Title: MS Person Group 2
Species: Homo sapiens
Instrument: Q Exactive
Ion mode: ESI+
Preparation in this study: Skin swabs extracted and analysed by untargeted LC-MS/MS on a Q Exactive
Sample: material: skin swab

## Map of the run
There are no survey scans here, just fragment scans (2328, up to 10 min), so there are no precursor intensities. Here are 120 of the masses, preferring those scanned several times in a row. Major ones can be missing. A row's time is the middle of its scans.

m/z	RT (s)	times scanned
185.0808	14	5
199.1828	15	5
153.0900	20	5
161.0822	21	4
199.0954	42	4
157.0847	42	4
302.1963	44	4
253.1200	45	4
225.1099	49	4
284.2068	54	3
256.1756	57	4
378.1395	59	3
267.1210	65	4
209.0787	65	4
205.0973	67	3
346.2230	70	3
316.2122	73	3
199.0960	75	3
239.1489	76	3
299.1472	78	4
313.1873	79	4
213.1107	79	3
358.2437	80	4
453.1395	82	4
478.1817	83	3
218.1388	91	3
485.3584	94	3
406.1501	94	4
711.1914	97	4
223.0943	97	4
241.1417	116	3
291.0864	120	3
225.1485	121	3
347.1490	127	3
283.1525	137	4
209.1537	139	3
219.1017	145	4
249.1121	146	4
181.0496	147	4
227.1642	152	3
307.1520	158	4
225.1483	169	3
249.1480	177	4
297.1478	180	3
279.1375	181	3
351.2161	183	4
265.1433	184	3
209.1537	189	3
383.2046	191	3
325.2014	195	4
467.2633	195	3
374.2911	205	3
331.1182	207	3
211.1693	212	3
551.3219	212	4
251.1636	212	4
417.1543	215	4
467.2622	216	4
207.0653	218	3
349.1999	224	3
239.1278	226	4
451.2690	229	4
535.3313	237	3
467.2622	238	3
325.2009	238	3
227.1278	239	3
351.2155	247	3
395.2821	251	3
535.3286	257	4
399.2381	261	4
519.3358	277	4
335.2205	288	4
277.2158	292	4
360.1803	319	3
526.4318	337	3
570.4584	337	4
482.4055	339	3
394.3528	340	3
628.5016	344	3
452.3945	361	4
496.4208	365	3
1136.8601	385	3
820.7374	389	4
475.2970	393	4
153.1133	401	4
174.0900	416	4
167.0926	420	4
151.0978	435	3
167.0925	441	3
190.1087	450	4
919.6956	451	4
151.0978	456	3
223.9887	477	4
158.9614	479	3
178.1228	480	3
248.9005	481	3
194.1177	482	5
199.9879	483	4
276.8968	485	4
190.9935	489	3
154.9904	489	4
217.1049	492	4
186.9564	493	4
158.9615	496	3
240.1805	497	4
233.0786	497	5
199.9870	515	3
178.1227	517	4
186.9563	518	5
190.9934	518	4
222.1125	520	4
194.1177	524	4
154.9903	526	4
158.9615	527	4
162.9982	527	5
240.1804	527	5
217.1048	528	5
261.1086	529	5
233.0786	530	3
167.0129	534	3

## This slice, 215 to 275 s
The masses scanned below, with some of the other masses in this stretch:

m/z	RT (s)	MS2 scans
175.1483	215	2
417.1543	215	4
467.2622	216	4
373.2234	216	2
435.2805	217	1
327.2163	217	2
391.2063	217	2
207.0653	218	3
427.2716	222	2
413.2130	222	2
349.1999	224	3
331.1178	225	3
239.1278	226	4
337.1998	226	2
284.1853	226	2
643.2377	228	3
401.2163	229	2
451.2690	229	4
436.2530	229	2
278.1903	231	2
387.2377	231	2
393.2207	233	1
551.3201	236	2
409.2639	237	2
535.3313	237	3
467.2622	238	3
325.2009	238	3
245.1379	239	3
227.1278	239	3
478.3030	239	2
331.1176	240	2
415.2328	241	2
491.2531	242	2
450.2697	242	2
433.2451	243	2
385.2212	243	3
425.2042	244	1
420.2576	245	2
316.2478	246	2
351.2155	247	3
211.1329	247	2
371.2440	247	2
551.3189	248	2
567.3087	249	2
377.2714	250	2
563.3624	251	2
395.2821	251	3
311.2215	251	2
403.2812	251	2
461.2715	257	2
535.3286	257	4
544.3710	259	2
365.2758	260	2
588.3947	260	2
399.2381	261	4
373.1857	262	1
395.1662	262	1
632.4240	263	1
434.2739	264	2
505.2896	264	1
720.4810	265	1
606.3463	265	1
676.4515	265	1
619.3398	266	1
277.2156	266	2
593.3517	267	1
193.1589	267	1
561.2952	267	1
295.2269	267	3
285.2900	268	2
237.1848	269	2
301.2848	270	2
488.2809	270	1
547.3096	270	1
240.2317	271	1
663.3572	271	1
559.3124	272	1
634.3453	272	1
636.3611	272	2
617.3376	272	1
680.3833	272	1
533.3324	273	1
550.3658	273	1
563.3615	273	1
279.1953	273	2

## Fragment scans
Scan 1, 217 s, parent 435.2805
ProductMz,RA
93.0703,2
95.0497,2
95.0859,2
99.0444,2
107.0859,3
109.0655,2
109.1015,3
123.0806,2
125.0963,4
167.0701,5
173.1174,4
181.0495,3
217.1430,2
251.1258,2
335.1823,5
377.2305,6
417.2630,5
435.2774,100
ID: By mass alone: 173.1174 C9H17O3+, 109.1015 C8H13+, 109.0655 C7H9O+, 107.0859 C8H11+, 99.0444 C5H7O2+, 95.0859 C7H11+, 95.0497 C6H7O+, 93.0703 C7H9+. Formula: undetermined. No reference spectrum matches.

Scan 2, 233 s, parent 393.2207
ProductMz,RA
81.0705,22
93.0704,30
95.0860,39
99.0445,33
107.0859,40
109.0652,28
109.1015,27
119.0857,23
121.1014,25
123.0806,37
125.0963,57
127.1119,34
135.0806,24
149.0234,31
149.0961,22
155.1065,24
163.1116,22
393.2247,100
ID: Tentative formulas, best first: C21H33N2O3S+, score 0.65. Top candidate: [M+H]+ of C21H32N2O3S. Assuming C21H33N2O3S+: assigned ions: 163.1116 C11H15O+, 155.1065 C9H15O2+, 149.0961 C10H13O+, 149.0234 C8H5O3+, 127.1119 C8H15O+, 121.1014 C9H13+, 119.0857 C9H11+, 109.1015 C8H13+, 109.0652 C7H9O+, 107.0859 C8H11+, 99.0445 C5H7O2+, 95.0860 C7H11+, 93.0704 C7H9+, 81.0705 C6H9+. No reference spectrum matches.

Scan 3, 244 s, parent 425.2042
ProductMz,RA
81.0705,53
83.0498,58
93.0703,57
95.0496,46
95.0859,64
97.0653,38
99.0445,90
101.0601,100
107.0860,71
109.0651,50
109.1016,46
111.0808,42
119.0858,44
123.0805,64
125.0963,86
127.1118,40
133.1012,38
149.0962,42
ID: By mass alone: 149.0962 C10H13O+, 133.1012 C10H13+, 127.1118 C8H15O+, 119.0858 C9H11+, 111.0808 C7H11O+, 109.1016 C8H13+, 109.0651 C7H9O+, 107.0860 C8H11+, 101.0601 C5H9O2+, 99.0445 C5H7O2+, 97.0653 C6H9O+, 95.0859 C7H11+, 95.0496 C6H7O+, 93.0703 C7H9+, 83.0498 C5H7O+, 81.0705 C6H9+. Formula: undetermined. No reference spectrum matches.

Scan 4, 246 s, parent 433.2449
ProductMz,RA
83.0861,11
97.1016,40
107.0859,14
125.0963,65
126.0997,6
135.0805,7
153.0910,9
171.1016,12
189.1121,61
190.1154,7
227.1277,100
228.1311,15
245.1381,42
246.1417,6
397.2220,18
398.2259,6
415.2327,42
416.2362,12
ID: Reads as magnesium adduct ion (MgC18H39N3O5S+). Confidence 0.54.

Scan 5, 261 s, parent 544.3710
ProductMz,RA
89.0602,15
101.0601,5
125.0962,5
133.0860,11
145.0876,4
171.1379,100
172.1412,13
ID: Ion formula probably C25H54NO11+. Confidence 0.60.
Chance of each structure for C25H50O11 [M+NH4]+: CCCCCCCC(=O)OCCOCCOCCOCC(O)COCCOCCOCCOCCO (in silico) (7%) | CCCCCCCC(=O)OCCOCC(O)COCCOCCOCCOCCOCCOCCO (in silico) (3%) | other (90%)
Peaks: m/z 89.0602 C4H9O2+ | m/z 101.0601 C5H9O2+ | m/z 133.0860 C6H13O3+ | m/z 171.1379 C10H19O2+

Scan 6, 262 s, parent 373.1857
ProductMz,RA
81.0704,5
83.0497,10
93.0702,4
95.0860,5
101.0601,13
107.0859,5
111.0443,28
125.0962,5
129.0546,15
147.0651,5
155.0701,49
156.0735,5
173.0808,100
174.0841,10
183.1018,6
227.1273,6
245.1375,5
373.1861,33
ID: Ion formula probably C18H29O8+. This ion alone may not settle the call. Confidence 0.51.
Peaks: m/z 81.0704 C6H9+ | m/z 83.0497 C5H7O+ | m/z 93.0702 C7H9+ | m/z 95.0860 C7H11+ | m/z 101.0601 C5H9O2+ | m/z 107.0859 C8H11+ | m/z 111.0443 C6H7O2+ | m/z 129.0546 C6H9O3+ | m/z 147.0651 C6H11O4+ | m/z 155.0701 C8H11O3+ | m/z 173.0808 C8H13O4+ | m/z 183.1018 C10H15O3+ | m/z 227.1273 C12H19O4+ | m/z 373.1861 precursor

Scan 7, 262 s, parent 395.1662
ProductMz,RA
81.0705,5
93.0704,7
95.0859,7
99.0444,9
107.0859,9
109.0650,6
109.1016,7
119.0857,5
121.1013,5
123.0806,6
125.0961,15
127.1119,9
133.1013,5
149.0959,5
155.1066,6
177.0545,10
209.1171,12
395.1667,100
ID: By mass alone: 155.1066 C9H15O2+, 133.1013 C10H13+, 127.1119 C8H15O+, 121.1013 C9H13+, 119.0857 C9H11+, 109.1016 C8H13+, 109.0650 C7H9O+, 107.0859 C8H11+, 99.0444 C5H7O2+, 95.0859 C7H11+, 93.0704 C7H9+, 81.0705 C6H9+. Formula: undetermined. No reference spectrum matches.

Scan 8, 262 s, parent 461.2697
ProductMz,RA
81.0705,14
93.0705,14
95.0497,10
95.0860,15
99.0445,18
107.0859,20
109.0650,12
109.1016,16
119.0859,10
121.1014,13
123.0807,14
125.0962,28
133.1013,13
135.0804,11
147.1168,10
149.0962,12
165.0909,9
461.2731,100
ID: By mass alone: 149.0962 C10H13O+, 147.1168 C11H15+, 133.1013 C10H13+, 121.1014 C9H13+, 119.0859 C9H11+, 109.1016 C8H13+, 109.0650 C7H9O+, 107.0859 C8H11+, 99.0445 C5H7O2+, 95.0860 C7H11+, 95.0497 C6H7O+, 93.0705 C7H9+, 81.0705 C6H9+. Tentative formulas, best first: C30H37O4+, score 0.45. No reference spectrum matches. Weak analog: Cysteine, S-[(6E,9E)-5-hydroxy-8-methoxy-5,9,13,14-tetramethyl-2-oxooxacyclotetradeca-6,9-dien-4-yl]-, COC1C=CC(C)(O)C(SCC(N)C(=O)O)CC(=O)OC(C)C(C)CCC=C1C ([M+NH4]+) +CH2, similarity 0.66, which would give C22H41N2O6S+.

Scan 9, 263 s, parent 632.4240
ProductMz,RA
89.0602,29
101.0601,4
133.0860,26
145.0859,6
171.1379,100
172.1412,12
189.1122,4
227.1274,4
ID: Ion formula probably C29H62NO13+. This scan alone may not settle the call. Confidence 0.65.
Peaks: m/z 89.0602 C4H9O2+ | m/z 101.0601 C5H9O2+ | m/z 133.0860 C6H13O3+ | m/z 145.0859 C7H13O3+ | m/z 171.1379 C10H19O2+ | m/z 189.1122 C9H17O4+ | m/z 227.1274 C12H19O4+

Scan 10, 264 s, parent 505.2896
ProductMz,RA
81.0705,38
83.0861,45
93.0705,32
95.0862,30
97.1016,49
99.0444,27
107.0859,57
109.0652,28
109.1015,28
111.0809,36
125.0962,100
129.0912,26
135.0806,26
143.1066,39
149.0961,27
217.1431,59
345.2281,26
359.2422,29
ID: By mass alone: 149.0961 C10H13O+, 143.1066 C8H15O2+, 129.0912 C7H13O2+, 111.0809 C7H11O+, 109.1015 C8H13+, 109.0652 C7H9O+, 107.0859 C8H11+, 99.0444 C5H7O2+, 97.1016 C7H13+, 95.0862 C7H11+, 93.0705 C7H9+, 83.0861 C6H11+, 81.0705 C6H9+. Tentative formulas, best first: C27H41N2O7+, score 0.10. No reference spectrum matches.

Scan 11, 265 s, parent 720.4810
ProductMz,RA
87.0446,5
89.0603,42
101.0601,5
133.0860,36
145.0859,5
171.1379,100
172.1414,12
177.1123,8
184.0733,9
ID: Tentative formulas, best first: C37H71NO10P+, score 0.76; C39H66N3O9+, score 0.18. Assuming C37H71NO10P+: assigned ions: 184.0733 C5H15NO4P+, 171.1379 C10H19O2+, 145.0859 C7H13O3+, 101.0601 C5H9O2+, 87.0446 C4H7O2+. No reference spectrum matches.

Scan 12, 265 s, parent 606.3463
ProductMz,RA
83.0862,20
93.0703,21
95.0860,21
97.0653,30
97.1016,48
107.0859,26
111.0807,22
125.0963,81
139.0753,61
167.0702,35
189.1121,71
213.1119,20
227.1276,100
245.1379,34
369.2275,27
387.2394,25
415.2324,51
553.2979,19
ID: Ion formula probably C29H52NO12+.
Peaks: m/z 83.0862 C6H11+ | m/z 93.0703 C7H9+ | m/z 95.0860 C7H11+ | m/z 97.0653 C6H9O+ | m/z 97.1016 C7H13+ | m/z 107.0859 C8H11+ | m/z 111.0807 C7H11O+ | m/z 139.0753 C8H11O2+ | m/z 167.0702 C9H11O3+ | m/z 189.1121 C9H17O4+ | m/z 213.1119 C11H17O4+ | m/z 227.1276 C12H19O4+ | m/z 245.1379 C12H21O5+ | m/z 369.2275 C20H33O6+ | m/z 387.2394 C20H35O7+ | m/z 415.2324 C21H35O8+

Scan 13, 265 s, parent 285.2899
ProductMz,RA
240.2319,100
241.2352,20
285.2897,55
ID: [M+H]+ of C17H36N2O; probably N-[3-(Dimethylamino)propyl]dodecanamide, CCCCCCCCCCCC(=O)NCCCN(C)C or a near isomer. Confidence 0.90. Class: Fatty Acyls.
Peaks: m/z 240.2319 C15H30NO+ loss of C2H7N | m/z 285.2897 precursor

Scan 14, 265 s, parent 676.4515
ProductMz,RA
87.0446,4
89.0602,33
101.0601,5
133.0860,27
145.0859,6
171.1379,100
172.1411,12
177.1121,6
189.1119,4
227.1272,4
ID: C31H66NO14+; most likely C31H62O14 as [M+NH4]+. No structure assigned. This scan alone may not settle the call. Confidence 0.83.
Chance of each structure for C31H62O14 [M+NH4]+: CCCCCCCC(=O)OCCOCCOCCOCCOCCOCCOCC(O)COCCOCCOCCOCCO (in silico) (9%) | CCCCCCCC(=O)OCCOCCOCCOCCOCCOCCOCCOCCOCCOCCOCC(O)CO (in silico) (3%) | other (88%)
Peaks: m/z 87.0446 C4H7O2+ | m/z 89.0602 C4H9O2+ | m/z 101.0601 C5H9O2+ | m/z 133.0860 C6H13O3+ | m/z 145.0859 C7H13O3+ | m/z 171.1379 C10H19O2+ | m/z 177.1121 C8H17O4+ | m/z 189.1119 C9H17O4+ | m/z 227.1272 C12H19O4+

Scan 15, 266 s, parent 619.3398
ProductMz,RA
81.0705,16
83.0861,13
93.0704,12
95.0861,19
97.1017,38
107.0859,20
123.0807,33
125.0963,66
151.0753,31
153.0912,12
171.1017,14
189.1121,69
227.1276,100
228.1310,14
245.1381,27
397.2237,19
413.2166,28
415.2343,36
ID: By mass alone: 171.1017 C9H15O3+, 107.0859 C8H11+, 97.1017 C7H13+, 95.0861 C7H11+, 93.0704 C7H9+, 83.0861 C6H11+, 81.0705 C6H9+. Tentative formulas, best first: C34H52O8P+, score 0.31. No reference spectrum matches.

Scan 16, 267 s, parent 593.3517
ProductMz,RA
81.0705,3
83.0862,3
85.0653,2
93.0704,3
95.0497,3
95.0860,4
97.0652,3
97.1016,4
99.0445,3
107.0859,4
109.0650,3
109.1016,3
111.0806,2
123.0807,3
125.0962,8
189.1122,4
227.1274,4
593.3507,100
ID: C27H54NaO12+; most likely C27H54O12 as [M+Na]+. No structure assigned. Confidence 0.88. Class: Glycerolipids. This ion alone may not settle the call.
Peaks: m/z 81.0705 C6H9+ | m/z 83.0862 C6H11+ | m/z 85.0653 C5H9O+ | m/z 93.0704 C7H9+ | m/z 95.0497 C6H7O+ | m/z 95.0860 C7H11+ | m/z 97.0652 C6H9O+ | m/z 97.1016 C7H13+ | m/z 99.0445 C5H7O2+ | m/z 107.0859 C8H11+ | m/z 109.0650 C7H9O+ | m/z 109.1016 C8H13+ | m/z 111.0806 C7H11O+ | m/z 189.1122 C9H17O4+ | m/z 227.1274 C12H19O4+ | m/z 593.3507 precursor

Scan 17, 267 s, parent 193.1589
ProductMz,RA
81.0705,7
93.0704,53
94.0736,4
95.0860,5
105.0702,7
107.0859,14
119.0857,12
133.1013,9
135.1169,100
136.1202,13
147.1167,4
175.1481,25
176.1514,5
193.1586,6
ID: C13H21O+; most likely C13H20O as [M+H]+. No structure assigned. Confidence 0.79.
Chance of each structure for C13H20O [M+H]+: Ionone, CC(=O)C=CC1C(C)=CCCC1(C)C (10%) | 1-(3-methyl-6-prop-1-en-2-ylcyclohex-2-en-1-yl)propan-2-one, C=C(C)C1CCC(C)=CC1CC(C)=O (5%) | pseudoionone, CC(=O)C=CC=C(C)CCC=C(C)C (4%) | other (81%)
Peaks: m/z 81.0705 C6H9+ | m/z 93.0704 C7H9+ | m/z 95.0860 C7H11+ loss of C6H10O | m/z 105.0702 C8H9+ loss of C5H12O | m/z 107.0859 C8H11+ loss of C5H10O | m/z 119.0857 C9H11+ loss of C4H10O | m/z 133.1013 C10H13+ loss of C3H8O | m/z 135.1169 C10H15+ loss of C3H6O | m/z 147.1167 C11H15+ loss of C2H6O | m/z 175.1481 C13H19+ loss of H2O | m/z 193.1586 precursor

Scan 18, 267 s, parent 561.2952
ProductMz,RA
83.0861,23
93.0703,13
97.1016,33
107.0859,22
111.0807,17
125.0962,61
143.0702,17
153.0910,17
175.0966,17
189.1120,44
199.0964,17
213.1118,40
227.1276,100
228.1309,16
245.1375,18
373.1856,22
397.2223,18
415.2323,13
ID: By mass alone: 143.0702 C7H11O3+, 111.0807 C7H11O+, 107.0859 C8H11+, 97.1016 C7H13+, 93.0703 C7H9+, 83.0861 C6H11+. Formula: undetermined. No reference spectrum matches.

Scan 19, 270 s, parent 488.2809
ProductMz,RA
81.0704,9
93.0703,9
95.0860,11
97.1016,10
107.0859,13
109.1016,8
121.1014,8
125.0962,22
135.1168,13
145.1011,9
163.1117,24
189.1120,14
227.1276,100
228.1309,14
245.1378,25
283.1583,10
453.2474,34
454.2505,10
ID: By mass alone: 163.1117 C11H15O+, 145.1011 C11H13+, 135.1168 C10H15+, 121.1014 C9H13+, 109.1016 C8H13+, 107.0859 C8H11+, 97.1016 C7H13+, 95.0860 C7H11+, 93.0703 C7H9+, 81.0704 C6H9+. Formula: undetermined. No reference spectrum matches.

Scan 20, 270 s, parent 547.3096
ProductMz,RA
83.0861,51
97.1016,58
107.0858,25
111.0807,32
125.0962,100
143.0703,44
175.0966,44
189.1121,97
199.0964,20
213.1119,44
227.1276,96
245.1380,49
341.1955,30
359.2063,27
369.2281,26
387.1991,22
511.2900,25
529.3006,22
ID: Ion formula probably C27H47O11+.
Peaks: m/z 83.0861 C6H11+ | m/z 97.1016 C7H13+ | m/z 107.0858 C8H11+ | m/z 111.0807 C7H11O+ | m/z 143.0703 C7H11O3+ | m/z 175.0966 C8H15O4+ | m/z 189.1121 C9H17O4+ | m/z 199.0964 C10H15O4+ | m/z 213.1119 C11H17O4+ | m/z 227.1276 C12H19O4+ | m/z 245.1380 C12H21O5+ | m/z 341.1955 C18H29O6+ | m/z 359.2063 C18H31O7+ | m/z 369.2281 C20H33O6+ | m/z 511.2900 C27H43O9+ loss of 2 H2O | m/z 529.3006 C27H45O10+ loss of H2O

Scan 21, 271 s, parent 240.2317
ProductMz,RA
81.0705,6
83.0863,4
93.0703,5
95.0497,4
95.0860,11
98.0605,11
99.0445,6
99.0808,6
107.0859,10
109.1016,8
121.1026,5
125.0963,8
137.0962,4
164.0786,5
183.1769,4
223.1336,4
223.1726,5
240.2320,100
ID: Ion formula probably C15H30NO+. Possibly formed in the source. Confidence 0.77.
Peaks: m/z 81.0705 C6H9+ | m/z 83.0863 C6H11+ | m/z 93.0703 C7H9+ | m/z 95.0497 C6H7O+ | m/z 95.0860 C7H11+ | m/z 98.0605 C5H8NO+ | m/z 99.0808 C6H11O+ | m/z 107.0859 C8H11+ | m/z 109.1016 C8H13+ | m/z 240.2320 precursor

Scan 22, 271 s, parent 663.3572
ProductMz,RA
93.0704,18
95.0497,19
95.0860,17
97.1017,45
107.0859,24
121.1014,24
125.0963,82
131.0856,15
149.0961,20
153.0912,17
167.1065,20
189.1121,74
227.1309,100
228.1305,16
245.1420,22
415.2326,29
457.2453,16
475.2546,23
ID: C32H55O14+; most likely C32H54O14 as [M+H]+. No structure assigned. Confidence 0.89.
Peaks: m/z 93.0704 C7H9+ | m/z 95.0497 C6H7O+ | m/z 95.0860 C7H11+ | m/z 97.1017 C7H13+ | m/z 107.0859 C8H11+ | m/z 121.1014 C9H13+ | m/z 131.0856 C10H11+ | m/z 149.0961 C10H13O+ | m/z 153.0912 C9H13O2+ | m/z 167.1065 C10H15O2+ | m/z 189.1121 C9H17O4+ | m/z 415.2326 C21H35O8+ | m/z 457.2453 C23H37O9+ | m/z 475.2546 C23H39O10+

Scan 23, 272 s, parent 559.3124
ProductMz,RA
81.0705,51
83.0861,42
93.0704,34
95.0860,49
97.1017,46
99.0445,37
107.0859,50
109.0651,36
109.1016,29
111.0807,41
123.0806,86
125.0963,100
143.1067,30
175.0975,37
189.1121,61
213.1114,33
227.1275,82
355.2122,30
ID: Tentative formulas, best first: C28H47O11+, score 0.77; C29H43N4O7+, score 0.15. Assuming C28H47O11+: fragments: 355.2122 C19H31O6+, 227.1275 C12H19O4+, 213.1114 C11H17O4+, 189.1121 C9H17O4+, 175.0975 C8H15O4+, 143.1067 C8H15O2+, 111.0807 C7H11O+, 109.1016 C8H13+, 109.0651 C7H9O+, 107.0859 C8H11+, 99.0445 C5H7O2+, 97.1017 C7H13+, 95.0860 C7H11+, 93.0704 C7H9+, 83.0861 C6H11+, 81.0705 C6H9+. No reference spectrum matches.

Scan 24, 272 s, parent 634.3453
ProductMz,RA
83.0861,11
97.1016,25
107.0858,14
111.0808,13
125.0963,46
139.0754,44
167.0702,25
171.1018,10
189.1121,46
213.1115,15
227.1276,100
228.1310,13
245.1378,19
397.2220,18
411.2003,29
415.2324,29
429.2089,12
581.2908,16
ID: Ion formula probably C30H52NO13+. Confidence 0.69.
Peaks: m/z 83.0861 C6H11+ | m/z 97.1016 C7H13+ | m/z 107.0858 C8H11+ | m/z 111.0808 C7H11O+ | m/z 139.0754 C8H11O2+ | m/z 167.0702 C9H11O3+ | m/z 171.1018 C9H15O3+ | m/z 189.1121 C9H17O4+ | m/z 213.1115 C11H17O4+ | m/z 227.1276 C12H19O4+ | m/z 245.1378 C12H21O5+ | m/z 397.2220 C21H33O7+ | m/z 411.2003 C21H31O8+ | m/z 415.2324 C21H35O8+

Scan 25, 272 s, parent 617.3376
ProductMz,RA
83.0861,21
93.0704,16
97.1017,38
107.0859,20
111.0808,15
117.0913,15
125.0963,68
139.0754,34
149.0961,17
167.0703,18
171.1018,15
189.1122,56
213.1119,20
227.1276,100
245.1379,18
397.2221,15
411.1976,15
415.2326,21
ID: By mass alone: 171.1018 C9H15O3+, 149.0961 C10H13O+, 117.0913 C6H13O2+, 111.0808 C7H11O+, 107.0859 C8H11+, 97.1017 C7H13+, 93.0704 C7H9+, 83.0861 C6H11+. Formula: undetermined. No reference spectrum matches.

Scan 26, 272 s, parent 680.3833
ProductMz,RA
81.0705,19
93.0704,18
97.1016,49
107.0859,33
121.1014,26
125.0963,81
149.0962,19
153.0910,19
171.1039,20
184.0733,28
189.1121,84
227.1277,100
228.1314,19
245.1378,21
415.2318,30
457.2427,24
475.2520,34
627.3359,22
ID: Appears at about the same time as scan 22, and the two masses fit one molecule, C32H54O14, as [M+H]+ there and [M+NH4]+ here. So this ion is probably C32H58NO14+.
Peaks: m/z 81.0705 C6H9+ | m/z 93.0704 C7H9+ | m/z 97.1016 C7H13+ | m/z 107.0859 C8H11+ | m/z 121.1014 C9H13+ | m/z 149.0962 C10H13O+ | m/z 153.0910 C9H13O2+ | m/z 171.1039 C12H13N+• | m/z 189.1121 C9H17O4+ | m/z 227.1277 C12H19O4+ | m/z 245.1378 C12H21O5+ | m/z 415.2318 C21H35O8+ | m/z 457.2427 C23H37O9+ | m/z 627.3359 C32H51O12+ loss of 2 H2O + NH3

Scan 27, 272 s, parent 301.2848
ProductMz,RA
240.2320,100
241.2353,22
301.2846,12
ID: [M+H]+ of C17H36N2O2; probably lauramidopropyl dimethylamine oxide, CCCCCCCCCCCC(=O)NCCC[N+](C)(C)[O-] or a near isomer. Confidence 0.76. Class: Fatty Acyls.
Peaks: m/z 240.2320 C15H30NO+ loss of C2H7NO | m/z 301.2846 precursor

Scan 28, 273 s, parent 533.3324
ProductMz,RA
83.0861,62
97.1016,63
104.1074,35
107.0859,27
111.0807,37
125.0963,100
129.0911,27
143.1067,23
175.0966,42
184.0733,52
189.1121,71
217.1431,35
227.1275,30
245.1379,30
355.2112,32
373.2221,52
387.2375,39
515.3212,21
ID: Losses from the precursor: H2O to 515.3212. By mass alone: 143.1067 C8H15O2+, 129.0911 C7H13O2+, 111.0807 C7H11O+, 107.0859 C8H11+, 104.1074 C5H14NO+, 97.1016 C7H13+, 83.0861 C6H11+. Formula: undetermined. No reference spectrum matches.

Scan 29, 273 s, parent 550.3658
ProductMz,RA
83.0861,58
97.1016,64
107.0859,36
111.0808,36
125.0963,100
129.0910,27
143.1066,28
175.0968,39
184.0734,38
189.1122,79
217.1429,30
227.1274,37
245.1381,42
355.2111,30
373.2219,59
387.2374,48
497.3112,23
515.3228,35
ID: By mass alone: 143.1066 C8H15O2+, 129.0910 C7H13O2+, 111.0808 C7H11O+, 107.0859 C8H11+, 97.1016 C7H13+, 83.0861 C6H11+. Formula: undetermined. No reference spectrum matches.

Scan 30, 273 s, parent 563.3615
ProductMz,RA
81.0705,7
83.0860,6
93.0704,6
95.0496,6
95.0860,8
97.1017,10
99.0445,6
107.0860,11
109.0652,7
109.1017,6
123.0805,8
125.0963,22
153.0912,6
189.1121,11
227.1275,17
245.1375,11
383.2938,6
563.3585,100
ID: By mass alone: 109.1017 C8H13+, 109.0652 C7H9O+, 107.0860 C8H11+, 99.0445 C5H7O2+, 97.1017 C7H13+, 95.0860 C7H11+, 95.0496 C6H7O+, 93.0704 C7H9+, 83.0860 C6H11+, 81.0705 C6H9+. Formula: undetermined. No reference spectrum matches.

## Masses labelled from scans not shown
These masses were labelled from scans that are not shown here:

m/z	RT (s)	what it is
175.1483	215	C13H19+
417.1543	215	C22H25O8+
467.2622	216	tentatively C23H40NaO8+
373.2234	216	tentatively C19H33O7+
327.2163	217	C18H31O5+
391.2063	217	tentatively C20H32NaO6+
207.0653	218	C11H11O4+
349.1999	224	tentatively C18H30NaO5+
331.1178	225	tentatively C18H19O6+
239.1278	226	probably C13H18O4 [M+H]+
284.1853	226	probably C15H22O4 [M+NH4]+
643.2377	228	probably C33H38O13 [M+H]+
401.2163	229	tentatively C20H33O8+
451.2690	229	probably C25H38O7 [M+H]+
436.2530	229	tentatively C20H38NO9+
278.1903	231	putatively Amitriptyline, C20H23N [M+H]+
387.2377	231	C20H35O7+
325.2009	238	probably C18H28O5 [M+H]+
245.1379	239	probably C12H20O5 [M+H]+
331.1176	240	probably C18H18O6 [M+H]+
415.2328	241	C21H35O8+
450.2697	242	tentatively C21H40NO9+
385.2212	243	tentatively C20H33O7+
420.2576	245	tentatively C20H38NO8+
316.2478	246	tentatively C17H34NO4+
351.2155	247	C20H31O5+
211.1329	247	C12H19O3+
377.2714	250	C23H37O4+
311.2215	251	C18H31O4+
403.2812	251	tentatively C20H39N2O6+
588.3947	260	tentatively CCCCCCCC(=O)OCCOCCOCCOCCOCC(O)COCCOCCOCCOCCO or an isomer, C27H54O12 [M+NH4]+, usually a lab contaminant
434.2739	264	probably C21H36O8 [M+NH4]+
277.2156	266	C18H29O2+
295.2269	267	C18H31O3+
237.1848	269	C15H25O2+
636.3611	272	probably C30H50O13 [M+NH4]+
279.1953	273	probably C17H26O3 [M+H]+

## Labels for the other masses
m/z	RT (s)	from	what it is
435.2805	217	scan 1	unlabelled
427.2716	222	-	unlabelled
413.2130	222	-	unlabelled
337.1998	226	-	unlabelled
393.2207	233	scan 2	unlabelled
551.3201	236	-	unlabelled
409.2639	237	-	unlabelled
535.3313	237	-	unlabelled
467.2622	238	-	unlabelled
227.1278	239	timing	probably [M+H-H2O]+ of the molecule that gives 245.1379 (C12H20O5)
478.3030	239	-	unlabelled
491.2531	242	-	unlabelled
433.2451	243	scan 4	probably a magnesium adduct ion
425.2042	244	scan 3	unlabelled
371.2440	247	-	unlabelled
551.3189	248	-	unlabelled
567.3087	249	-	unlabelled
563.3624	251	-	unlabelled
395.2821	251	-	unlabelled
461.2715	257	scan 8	unlabelled
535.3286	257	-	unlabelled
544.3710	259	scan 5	tentatively C25H54NO11+
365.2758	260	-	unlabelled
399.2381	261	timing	probably [M+H-H2O]+ of the molecule that gives 434.2739 (C21H36O8)
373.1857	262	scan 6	tentatively C18H29O8+
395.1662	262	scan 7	unlabelled
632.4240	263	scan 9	tentatively C29H62NO13+
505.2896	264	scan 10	unlabelled
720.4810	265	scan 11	unlabelled
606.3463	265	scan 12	tentatively C29H52NO12+
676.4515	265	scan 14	probably C31H62O14 [M+NH4]+
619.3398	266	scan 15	unlabelled
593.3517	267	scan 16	probably C27H54O12 [M+Na]+
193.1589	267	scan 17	probably C13H20O [M+H]+
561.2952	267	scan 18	unlabelled
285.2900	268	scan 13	likely N-[3-(Dimethylamino)propyl]dodecanamide or an isomer, C17H36N2O [M+H]+, usually a lab contaminant
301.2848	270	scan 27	likely lauramidopropyl dimethylamine oxide or an isomer, C17H36N2O2 [M+H]+, usually a lab contaminant
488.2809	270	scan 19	unlabelled
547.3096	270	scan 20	tentatively C27H47O11+
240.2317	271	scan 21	tentatively C15H30NO+
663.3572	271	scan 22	probably C32H54O14 [M+H]+
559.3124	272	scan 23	unlabelled
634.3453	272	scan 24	tentatively C30H52NO13+
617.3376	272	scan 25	unlabelled
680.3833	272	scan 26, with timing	probably [M+NH4]+ of the molecule that gives 663.3572 (C32H54O14)
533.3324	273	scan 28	unlabelled
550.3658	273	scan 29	unlabelled
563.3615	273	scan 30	unlabelled

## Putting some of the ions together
- At 239 s, 2 masses probably come from one molecule, C12H20O5: 245.1379 [M+H]+ and 227.1278 [M+H-H2O]+.
- At 264 s, 2 masses probably come from one molecule, C21H36O8: 434.2739 [M+NH4]+ and 399.2381 [M+H-H2O]+.
- At 271 s, 2 masses probably come from one molecule, C32H54O14: 663.3572 [M+H]+ and 680.3833 [M+NH4]+.